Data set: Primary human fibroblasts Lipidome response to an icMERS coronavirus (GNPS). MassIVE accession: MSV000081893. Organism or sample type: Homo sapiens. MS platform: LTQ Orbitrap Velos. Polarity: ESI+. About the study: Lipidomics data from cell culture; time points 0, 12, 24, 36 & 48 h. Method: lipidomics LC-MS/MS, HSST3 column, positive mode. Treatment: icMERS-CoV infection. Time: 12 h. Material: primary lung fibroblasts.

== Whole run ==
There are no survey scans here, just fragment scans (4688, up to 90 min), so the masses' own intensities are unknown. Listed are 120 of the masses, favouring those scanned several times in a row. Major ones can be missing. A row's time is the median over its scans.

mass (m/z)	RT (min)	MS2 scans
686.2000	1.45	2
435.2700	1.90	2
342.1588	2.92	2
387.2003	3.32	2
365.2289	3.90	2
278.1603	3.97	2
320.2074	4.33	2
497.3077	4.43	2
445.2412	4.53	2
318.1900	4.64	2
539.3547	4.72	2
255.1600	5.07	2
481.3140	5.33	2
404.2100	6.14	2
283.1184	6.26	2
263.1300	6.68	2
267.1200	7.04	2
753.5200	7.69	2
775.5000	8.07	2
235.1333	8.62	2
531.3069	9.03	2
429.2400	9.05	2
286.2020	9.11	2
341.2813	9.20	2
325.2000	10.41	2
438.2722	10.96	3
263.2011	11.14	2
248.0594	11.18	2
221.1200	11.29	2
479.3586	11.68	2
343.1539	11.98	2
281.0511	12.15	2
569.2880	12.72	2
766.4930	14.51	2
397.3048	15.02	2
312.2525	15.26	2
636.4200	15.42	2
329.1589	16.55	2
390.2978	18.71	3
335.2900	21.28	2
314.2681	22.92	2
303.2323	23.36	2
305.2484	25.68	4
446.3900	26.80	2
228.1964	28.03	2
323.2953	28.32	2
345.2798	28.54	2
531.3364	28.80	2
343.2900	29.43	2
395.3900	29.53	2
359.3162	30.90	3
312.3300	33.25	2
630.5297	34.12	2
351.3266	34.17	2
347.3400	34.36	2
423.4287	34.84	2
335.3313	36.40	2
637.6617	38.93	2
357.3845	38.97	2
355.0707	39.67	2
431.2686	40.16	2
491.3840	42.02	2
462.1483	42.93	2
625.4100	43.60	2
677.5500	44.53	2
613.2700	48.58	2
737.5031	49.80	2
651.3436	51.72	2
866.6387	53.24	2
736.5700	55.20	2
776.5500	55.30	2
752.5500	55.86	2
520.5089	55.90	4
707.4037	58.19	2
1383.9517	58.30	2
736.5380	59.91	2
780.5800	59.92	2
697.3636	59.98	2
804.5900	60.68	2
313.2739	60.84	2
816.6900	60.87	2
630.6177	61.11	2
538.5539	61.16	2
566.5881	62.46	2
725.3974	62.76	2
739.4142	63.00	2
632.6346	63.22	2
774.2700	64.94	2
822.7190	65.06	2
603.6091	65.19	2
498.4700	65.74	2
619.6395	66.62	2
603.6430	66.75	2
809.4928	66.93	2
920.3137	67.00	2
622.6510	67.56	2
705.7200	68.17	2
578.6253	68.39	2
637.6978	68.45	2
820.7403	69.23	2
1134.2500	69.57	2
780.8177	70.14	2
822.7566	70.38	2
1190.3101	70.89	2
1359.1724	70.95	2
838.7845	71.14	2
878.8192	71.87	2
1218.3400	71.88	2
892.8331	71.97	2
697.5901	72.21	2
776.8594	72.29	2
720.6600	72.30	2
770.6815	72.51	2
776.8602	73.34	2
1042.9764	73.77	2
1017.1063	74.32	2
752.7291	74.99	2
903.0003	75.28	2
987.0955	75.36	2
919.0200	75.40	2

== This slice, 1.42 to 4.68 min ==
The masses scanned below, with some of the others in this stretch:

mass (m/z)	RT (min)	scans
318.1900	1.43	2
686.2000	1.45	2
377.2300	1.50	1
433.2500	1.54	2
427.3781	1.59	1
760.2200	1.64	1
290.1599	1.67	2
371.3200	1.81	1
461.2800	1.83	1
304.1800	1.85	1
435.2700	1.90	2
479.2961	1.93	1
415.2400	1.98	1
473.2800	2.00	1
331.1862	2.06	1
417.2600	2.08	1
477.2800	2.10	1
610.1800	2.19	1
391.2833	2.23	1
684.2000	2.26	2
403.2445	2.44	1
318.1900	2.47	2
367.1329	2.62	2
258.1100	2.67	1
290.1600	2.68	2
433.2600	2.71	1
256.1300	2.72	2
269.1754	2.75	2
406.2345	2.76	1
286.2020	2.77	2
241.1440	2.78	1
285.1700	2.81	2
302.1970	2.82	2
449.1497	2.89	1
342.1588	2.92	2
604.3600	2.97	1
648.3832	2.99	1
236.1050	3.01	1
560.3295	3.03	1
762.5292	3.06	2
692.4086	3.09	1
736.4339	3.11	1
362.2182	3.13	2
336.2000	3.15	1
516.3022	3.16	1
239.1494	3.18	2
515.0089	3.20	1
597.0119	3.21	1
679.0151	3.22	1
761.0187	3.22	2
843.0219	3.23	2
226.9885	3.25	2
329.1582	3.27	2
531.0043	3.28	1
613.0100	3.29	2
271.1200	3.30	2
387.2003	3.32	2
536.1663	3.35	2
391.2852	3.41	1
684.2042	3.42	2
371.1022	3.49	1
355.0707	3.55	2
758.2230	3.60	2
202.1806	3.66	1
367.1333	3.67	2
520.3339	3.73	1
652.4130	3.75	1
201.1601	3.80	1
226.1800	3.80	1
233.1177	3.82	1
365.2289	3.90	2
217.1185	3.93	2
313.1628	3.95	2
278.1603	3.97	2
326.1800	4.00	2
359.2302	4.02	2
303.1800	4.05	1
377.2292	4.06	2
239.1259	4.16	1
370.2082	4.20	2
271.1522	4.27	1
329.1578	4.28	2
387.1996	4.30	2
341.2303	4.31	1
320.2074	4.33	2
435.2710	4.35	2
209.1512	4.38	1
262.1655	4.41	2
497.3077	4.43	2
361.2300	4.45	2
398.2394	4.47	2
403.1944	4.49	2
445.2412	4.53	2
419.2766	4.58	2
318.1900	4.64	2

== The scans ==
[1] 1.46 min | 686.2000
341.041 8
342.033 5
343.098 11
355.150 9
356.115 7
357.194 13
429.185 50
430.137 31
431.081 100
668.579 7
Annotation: Likely siloxane background ion. A better scan would help confirm this.

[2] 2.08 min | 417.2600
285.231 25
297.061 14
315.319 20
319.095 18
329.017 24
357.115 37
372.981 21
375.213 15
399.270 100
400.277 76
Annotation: Mass differences fit C3H6 to 375.213. Formula: undetermined. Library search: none.

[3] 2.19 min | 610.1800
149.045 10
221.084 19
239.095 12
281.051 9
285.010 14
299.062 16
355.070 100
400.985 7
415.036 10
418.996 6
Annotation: Likely siloxane background ion. A better scan would help confirm this.

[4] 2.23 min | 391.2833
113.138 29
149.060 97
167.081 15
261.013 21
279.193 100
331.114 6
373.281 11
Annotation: Best ion formula, uncertain: C22H40NaO4+. A better scan would help confirm this.
Peak formulas, by exact mass: 149.060 C9H9O2+

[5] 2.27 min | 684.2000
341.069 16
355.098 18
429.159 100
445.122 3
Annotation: Likely siloxane background ion. A better scan would help confirm this.

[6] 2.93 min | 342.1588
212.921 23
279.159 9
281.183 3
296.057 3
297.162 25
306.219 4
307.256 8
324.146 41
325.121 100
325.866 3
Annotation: Formula candidates: C13H28NO7S+ 0.11. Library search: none.

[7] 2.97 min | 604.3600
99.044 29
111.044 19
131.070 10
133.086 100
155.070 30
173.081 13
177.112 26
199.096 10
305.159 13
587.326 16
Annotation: Best ion formula, uncertain: C26H54NO14+. A better scan would help confirm this.
Peak formulas, by exact mass: 99.044 C5H7O2+ | 111.044 C6H7O2+ | 131.070 C6H11O3+ | 133.086 C6H13O3+ | 155.070 C8H11O3+ | 173.081 C8H13O4+ | 177.112 C8H17O4+ | 199.096 C10H15O4+ | 305.159 C14H25O7+ | 587.326 C26H51O14+

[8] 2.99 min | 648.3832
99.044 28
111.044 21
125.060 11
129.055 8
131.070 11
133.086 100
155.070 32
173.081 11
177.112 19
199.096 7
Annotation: Best ion formula, uncertain: C28H58NO15+. A better scan would help confirm this.
Peak formulas, by exact mass: 99.044 C5H7O2+ | 111.044 C6H7O2+ | 125.060 C7H9O2+ | 129.055 C6H9O3+ | 131.070 C6H11O3+ | 133.086 C6H13O3+ | 155.070 C8H11O3+ | 173.081 C8H13O4+ | 177.112 C8H17O4+ | 199.096 C10H15O4+

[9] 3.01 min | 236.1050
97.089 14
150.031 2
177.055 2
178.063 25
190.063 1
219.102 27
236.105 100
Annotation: Formula candidates: C9H19NO4P+ 0.15; C11H14N3O3+ 0.12. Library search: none.

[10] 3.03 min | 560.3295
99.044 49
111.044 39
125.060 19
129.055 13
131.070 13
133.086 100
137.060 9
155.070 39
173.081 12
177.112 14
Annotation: Likely formula C24H46O13 ([M+NH4]+, ion C24H50NO13+).
Peak formulas, by exact mass: 99.044 C5H7O2+ | 111.044 C6H7O2+ | 125.060 C7H9O2+ | 129.055 C6H9O3+ | 131.070 C6H11O3+ | 133.086 C6H13O3+ | 137.060 C8H9O2+ | 155.070 C8H11O3+ | 173.081 C8H13O4+ | 177.112 C8H17O4+

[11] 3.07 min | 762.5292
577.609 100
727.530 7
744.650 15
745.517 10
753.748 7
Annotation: Composition C40H77NO10P+; not identified further. A better scan would help confirm this. Much of the strong signal is not assigned to this ion.

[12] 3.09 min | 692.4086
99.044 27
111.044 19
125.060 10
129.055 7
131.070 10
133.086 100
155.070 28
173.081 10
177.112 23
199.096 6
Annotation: Best ion formula, uncertain: C30H62NO16+.
Peak formulas, by exact mass: 99.044 C5H7O2+ | 111.044 C6H7O2+ | 125.060 C7H9O2+ | 129.055 C6H9O3+ | 131.070 C6H11O3+ | 133.086 C6H13O3+ | 155.070 C8H11O3+ | 173.081 C8H13O4+ | 177.112 C8H17O4+ | 199.096 C10H15O4+

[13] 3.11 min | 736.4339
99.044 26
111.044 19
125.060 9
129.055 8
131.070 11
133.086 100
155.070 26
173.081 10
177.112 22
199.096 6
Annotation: Best ion formula, uncertain: C32H66NO17+.
Peak formulas, by exact mass: 99.044 C5H7O2+ | 111.044 C6H7O2+ | 125.060 C7H9O2+ | 129.055 C6H9O3+ | 131.070 C6H11O3+ | 133.086 C6H13O3+ | 155.070 C8H11O3+ | 173.081 C8H13O4+ | 177.112 C8H17O4+ | 199.096 C10H15O4+

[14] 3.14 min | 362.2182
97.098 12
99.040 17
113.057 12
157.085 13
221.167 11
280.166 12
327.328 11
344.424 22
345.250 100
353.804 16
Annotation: Composition C17H32NO7+; not identified further. A better scan would help confirm this. Much of the strong signal is not assigned to this ion.

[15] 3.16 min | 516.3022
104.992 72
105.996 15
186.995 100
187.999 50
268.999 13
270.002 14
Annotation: Best ion formula, uncertain: C22H46NO12+. A better scan would help confirm this.

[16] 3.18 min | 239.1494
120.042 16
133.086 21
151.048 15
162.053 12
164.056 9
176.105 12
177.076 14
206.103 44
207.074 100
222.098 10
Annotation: Best ion formula, uncertain: C10H23O6+. A better scan would help confirm this.

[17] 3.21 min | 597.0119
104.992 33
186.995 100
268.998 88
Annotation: Reads as salt cluster ion (C14H21O14Na8+).

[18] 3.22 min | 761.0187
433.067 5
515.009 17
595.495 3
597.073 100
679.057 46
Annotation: Reads as salt cluster ion (C18H27O18Na10+). A better scan would help confirm this.

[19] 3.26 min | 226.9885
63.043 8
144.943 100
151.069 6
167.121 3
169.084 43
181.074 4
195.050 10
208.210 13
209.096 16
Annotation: Reads as salt cluster ion (C4H7O5Na4+). A better scan would help confirm this.

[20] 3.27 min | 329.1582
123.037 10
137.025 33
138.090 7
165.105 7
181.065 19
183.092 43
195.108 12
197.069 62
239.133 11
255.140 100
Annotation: Best ion formula, uncertain: C14H26NaO7+. A better scan would help confirm this. Much of the strong signal is not assigned to this ion.

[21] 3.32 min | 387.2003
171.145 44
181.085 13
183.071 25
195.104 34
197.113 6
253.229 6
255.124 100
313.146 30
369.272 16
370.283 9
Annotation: Best ion formula, uncertain: C17H32NaO8+. A better scan would help confirm this. Much of the strong signal is not assigned to this ion.

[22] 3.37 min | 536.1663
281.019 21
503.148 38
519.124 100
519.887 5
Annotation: Likely siloxane background ion. A better scan would help confirm this.

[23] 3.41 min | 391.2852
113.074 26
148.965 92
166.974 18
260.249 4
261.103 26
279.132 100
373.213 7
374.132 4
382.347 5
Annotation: Best ion formula, uncertain: C24H39O4+. A better scan would help confirm this. Much of the strong signal is not assigned to this ion.

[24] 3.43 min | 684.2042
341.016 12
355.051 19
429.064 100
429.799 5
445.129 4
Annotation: Likely siloxane background ion. A better scan would help confirm this.

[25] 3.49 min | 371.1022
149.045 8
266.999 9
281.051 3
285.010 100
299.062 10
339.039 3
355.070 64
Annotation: Likely siloxane background ion. A better scan would help confirm this.

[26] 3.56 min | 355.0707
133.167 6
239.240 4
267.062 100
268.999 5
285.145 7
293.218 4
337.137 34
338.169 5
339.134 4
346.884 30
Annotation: Likely siloxane background ion. A better scan would help confirm this.

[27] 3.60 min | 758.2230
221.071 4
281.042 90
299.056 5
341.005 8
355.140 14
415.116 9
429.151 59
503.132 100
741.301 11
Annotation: Likely siloxane background ion. A better scan would help confirm this.

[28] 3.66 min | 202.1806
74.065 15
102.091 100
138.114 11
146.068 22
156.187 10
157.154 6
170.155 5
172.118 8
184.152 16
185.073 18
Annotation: Likely formula C11H23NO2 ([M+H]+, ion C11H24NO2+).
Peak formulas, by exact mass: 102.091 C5H12NO+ | 170.155 C10H20NO+

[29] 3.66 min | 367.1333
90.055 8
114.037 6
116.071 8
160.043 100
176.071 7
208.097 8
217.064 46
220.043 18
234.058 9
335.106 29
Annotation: Tentatively COC(=O)C(NC(=O)Cc1ccccc1)C1NC(C(=O)O)C(C)(C)S1 or a related isomer (C17H22N2O5S, [M+H]+). Likely class: Carboxylic acids and derivatives.
Candidates for C17H22N2O5S [M+H]+, with the chance of each: 42% COC(=O)C(NC(=O)Cc1ccccc1)C1NC(C(=O)O)C(C)(C)S1 | 58% none of these
Peak formulas, by exact mass: 90.055 C3H8NO2+ | 114.037 C5H8NS+ | 116.071 C5H10NO2+ | 160.043 C6H10NO2S+ | 176.071 C10H10NO2+ | 208.097 C11H14NO3+ | 220.043 C11H10NO2S+ | 234.058 C12H12NO2S+ | 335.106 C16H19N2O4S+

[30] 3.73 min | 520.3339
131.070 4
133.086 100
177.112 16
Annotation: Likely undecaethylene glycol, OCCOCCOCCOCCOCCOCCOCCOCCOCCOCCOCCO (C22H46O12, [M+NH4]+). Likely class: Organooxygen compounds.
Candidates for C22H46O12 [M+NH4]+, with the chance of each: 87% undecaethylene glycol, OCCOCCOCCOCCOCCOCCOCCOCCOCCOCCOCCO | 13% none of these
Peak formulas, by exact mass: 131.070 C6H11O3+ | 133.086 C6H13O3+ | 177.112 C8H17O4+

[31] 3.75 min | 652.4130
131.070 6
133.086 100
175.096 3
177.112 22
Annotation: Likely HO-PEG14-OH, OCCOCCOCCOCCOCCOCCOCCOCCOCCOCCOCCOCCOCCOCCO (C28H58O15, [M+NH4]+). Likely class: Organooxygen compounds.
Candidates for C28H58O15 [M+NH4]+, with the chance of each: 82% HO-PEG14-OH, OCCOCCOCCOCCOCCOCCOCCOCCOCCOCCOCCOCCOCCOCCO | 18% none of these
Peak formulas, by exact mass: 131.070 C6H11O3+ | 133.086 C6H13O3+ | 177.112 C8H17O4+

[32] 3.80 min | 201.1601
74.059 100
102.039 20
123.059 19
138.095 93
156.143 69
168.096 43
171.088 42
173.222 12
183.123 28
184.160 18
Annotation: Best ion formula, uncertain: C10H21N2O2+. A better scan would help confirm this. Much of the strong signal is not assigned to this ion.

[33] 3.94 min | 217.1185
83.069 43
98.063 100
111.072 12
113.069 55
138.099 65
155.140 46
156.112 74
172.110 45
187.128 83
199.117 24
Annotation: Composition C9H17N2O4+; not identified further. A better scan would help confirm this. Much of the strong signal is not assigned to this ion.

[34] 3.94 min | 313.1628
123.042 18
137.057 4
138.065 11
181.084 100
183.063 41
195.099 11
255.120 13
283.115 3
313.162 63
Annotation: Likely formula C14H26O6 ([M+Na]+, ion C14H26NaO6+).
Peak formulas, by exact mass: 123.042 C5H8NaO2+ | 181.084 C8H14NaO3+ | 183.063 C7H12NaO4+ | 195.099 C9H16NaO3+ | 255.120 C11H20NaO5+ | 313.162 precursor

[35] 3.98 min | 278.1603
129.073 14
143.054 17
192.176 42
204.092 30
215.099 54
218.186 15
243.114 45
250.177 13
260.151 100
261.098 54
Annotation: Mass differences fit H2O to 260.151. Formula: undetermined. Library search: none.

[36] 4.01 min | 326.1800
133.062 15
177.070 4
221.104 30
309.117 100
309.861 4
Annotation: Composition C13H28NO8+; not identified further. A better scan would help confirm this. Much of the strong signal is not assigned to this ion.

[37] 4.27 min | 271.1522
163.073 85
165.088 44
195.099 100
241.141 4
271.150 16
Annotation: Formula: undetermined. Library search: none.

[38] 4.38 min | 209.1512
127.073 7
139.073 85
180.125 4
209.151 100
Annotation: Formula: undetermined. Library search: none.

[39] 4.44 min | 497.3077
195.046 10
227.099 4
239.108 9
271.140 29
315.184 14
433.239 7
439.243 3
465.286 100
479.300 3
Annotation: Formula: undetermined. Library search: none.

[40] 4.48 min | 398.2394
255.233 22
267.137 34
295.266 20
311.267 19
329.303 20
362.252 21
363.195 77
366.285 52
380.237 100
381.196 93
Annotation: Best ion formula, uncertain: C17H36NO9+. Another ion of the same compound would help confirm this. Much of the strong signal is not assigned to this ion.

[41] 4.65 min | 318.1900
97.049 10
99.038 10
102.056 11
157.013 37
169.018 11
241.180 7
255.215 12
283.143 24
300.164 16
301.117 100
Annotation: Small ions: 102.056 C4H8NO2+. Formula: undetermined. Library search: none.

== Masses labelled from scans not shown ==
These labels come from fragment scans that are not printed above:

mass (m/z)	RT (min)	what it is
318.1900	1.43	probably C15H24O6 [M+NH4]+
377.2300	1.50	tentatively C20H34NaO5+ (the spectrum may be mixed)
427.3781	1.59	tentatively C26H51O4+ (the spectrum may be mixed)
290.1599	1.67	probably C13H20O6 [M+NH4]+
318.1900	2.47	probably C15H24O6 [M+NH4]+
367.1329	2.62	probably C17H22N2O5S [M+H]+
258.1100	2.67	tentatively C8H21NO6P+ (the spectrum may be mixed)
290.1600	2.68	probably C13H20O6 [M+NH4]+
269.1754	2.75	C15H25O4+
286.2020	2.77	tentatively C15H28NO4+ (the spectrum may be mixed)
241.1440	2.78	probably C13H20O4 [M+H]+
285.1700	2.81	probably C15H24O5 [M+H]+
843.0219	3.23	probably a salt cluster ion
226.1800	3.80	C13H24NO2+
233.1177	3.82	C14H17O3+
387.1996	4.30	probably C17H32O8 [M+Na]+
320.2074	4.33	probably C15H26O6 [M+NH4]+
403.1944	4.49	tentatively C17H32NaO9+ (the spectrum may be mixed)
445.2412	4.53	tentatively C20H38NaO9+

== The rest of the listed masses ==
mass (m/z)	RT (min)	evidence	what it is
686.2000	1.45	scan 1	probably a siloxane background ion
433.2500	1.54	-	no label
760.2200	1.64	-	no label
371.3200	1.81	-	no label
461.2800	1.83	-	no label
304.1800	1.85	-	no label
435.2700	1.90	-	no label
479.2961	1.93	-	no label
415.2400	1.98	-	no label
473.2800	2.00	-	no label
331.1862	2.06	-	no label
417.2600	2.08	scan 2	no label
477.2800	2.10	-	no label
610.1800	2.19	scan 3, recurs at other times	probably a siloxane background ion (perhaps background, or a peak's tail)
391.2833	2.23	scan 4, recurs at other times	tentatively C22H40NaO4+ (perhaps background, or a peak's tail)
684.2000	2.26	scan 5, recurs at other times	probably a siloxane background ion (perhaps background, or a peak's tail)
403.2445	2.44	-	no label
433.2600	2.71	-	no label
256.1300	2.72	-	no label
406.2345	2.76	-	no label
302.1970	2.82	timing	probably [M+NH4]+ of the molecule that gives 285.1700 (C15H24O5)
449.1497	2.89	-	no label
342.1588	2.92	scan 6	no label
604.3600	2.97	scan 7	tentatively C26H54NO14+
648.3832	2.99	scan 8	tentatively C28H58NO15+
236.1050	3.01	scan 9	no label
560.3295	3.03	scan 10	probably C24H46O13 [M+NH4]+
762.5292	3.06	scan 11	probably C40H77NO10P+ (the spectrum may be mixed)
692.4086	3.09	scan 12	tentatively C30H62NO16+
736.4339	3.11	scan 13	tentatively C32H66NO17+
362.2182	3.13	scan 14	probably C17H32NO7+ (the spectrum may be mixed)
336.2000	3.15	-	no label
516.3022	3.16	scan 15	tentatively C22H46NO12+
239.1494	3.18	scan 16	tentatively C10H23O6+
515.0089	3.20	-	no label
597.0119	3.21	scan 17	probably a salt cluster ion
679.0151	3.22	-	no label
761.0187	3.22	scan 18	probably a salt cluster ion
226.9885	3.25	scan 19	probably a salt cluster ion
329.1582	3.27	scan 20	tentatively C14H26NaO7+ (the spectrum may be mixed)
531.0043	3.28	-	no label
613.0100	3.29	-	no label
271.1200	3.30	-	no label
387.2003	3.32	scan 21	tentatively C17H32NaO8+ (the spectrum may be mixed)
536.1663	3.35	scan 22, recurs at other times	probably a siloxane background ion (perhaps background, or a peak's tail)
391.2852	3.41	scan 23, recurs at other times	tentatively C24H39O4+ (the spectrum may be mixed) (perhaps background, or a peak's tail)
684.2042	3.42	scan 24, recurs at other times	probably a siloxane background ion (perhaps background, or a peak's tail)
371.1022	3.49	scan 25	probably a siloxane background ion
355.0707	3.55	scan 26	probably a siloxane background ion
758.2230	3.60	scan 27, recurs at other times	probably a siloxane background ion (perhaps background, or a peak's tail)
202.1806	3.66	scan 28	probably C11H23NO2 [M+H]+
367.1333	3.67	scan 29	tentatively COC(=O)C(NC(=O)Cc1ccccc1)C1NC(C(=O)O)C(C)(C)S1 or an isomer, C17H22N2O5S [M+H]+
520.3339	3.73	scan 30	likely undecaethylene glycol, C22H46O12 [M+NH4]+, usually a lab contaminant
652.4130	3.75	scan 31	likely HO-PEG14-OH, C28H58O15 [M+NH4]+, usually a lab contaminant
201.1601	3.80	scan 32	tentatively C10H21N2O2+ (the spectrum may be mixed)
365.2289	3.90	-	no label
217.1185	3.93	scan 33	probably C9H17N2O4+ (the spectrum may be mixed)
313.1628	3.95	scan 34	probably C14H26O6 [M+Na]+
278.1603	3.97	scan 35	no label
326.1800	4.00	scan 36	probably C13H28NO8+ (the spectrum may be mixed)
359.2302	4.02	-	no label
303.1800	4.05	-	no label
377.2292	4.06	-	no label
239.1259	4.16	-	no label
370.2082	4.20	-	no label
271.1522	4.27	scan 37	no label
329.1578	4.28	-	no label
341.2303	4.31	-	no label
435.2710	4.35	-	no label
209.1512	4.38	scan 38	no label
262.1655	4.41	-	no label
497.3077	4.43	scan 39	no label
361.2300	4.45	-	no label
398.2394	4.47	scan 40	tentatively C17H36NO9+ (the spectrum may be mixed)
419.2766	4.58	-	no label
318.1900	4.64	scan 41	no label

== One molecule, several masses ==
- At 2.81 min, 2 masses probably come from one molecule, C15H24O5: 285.1700 [M+H]+ and 302.1970 [M+NH4]+.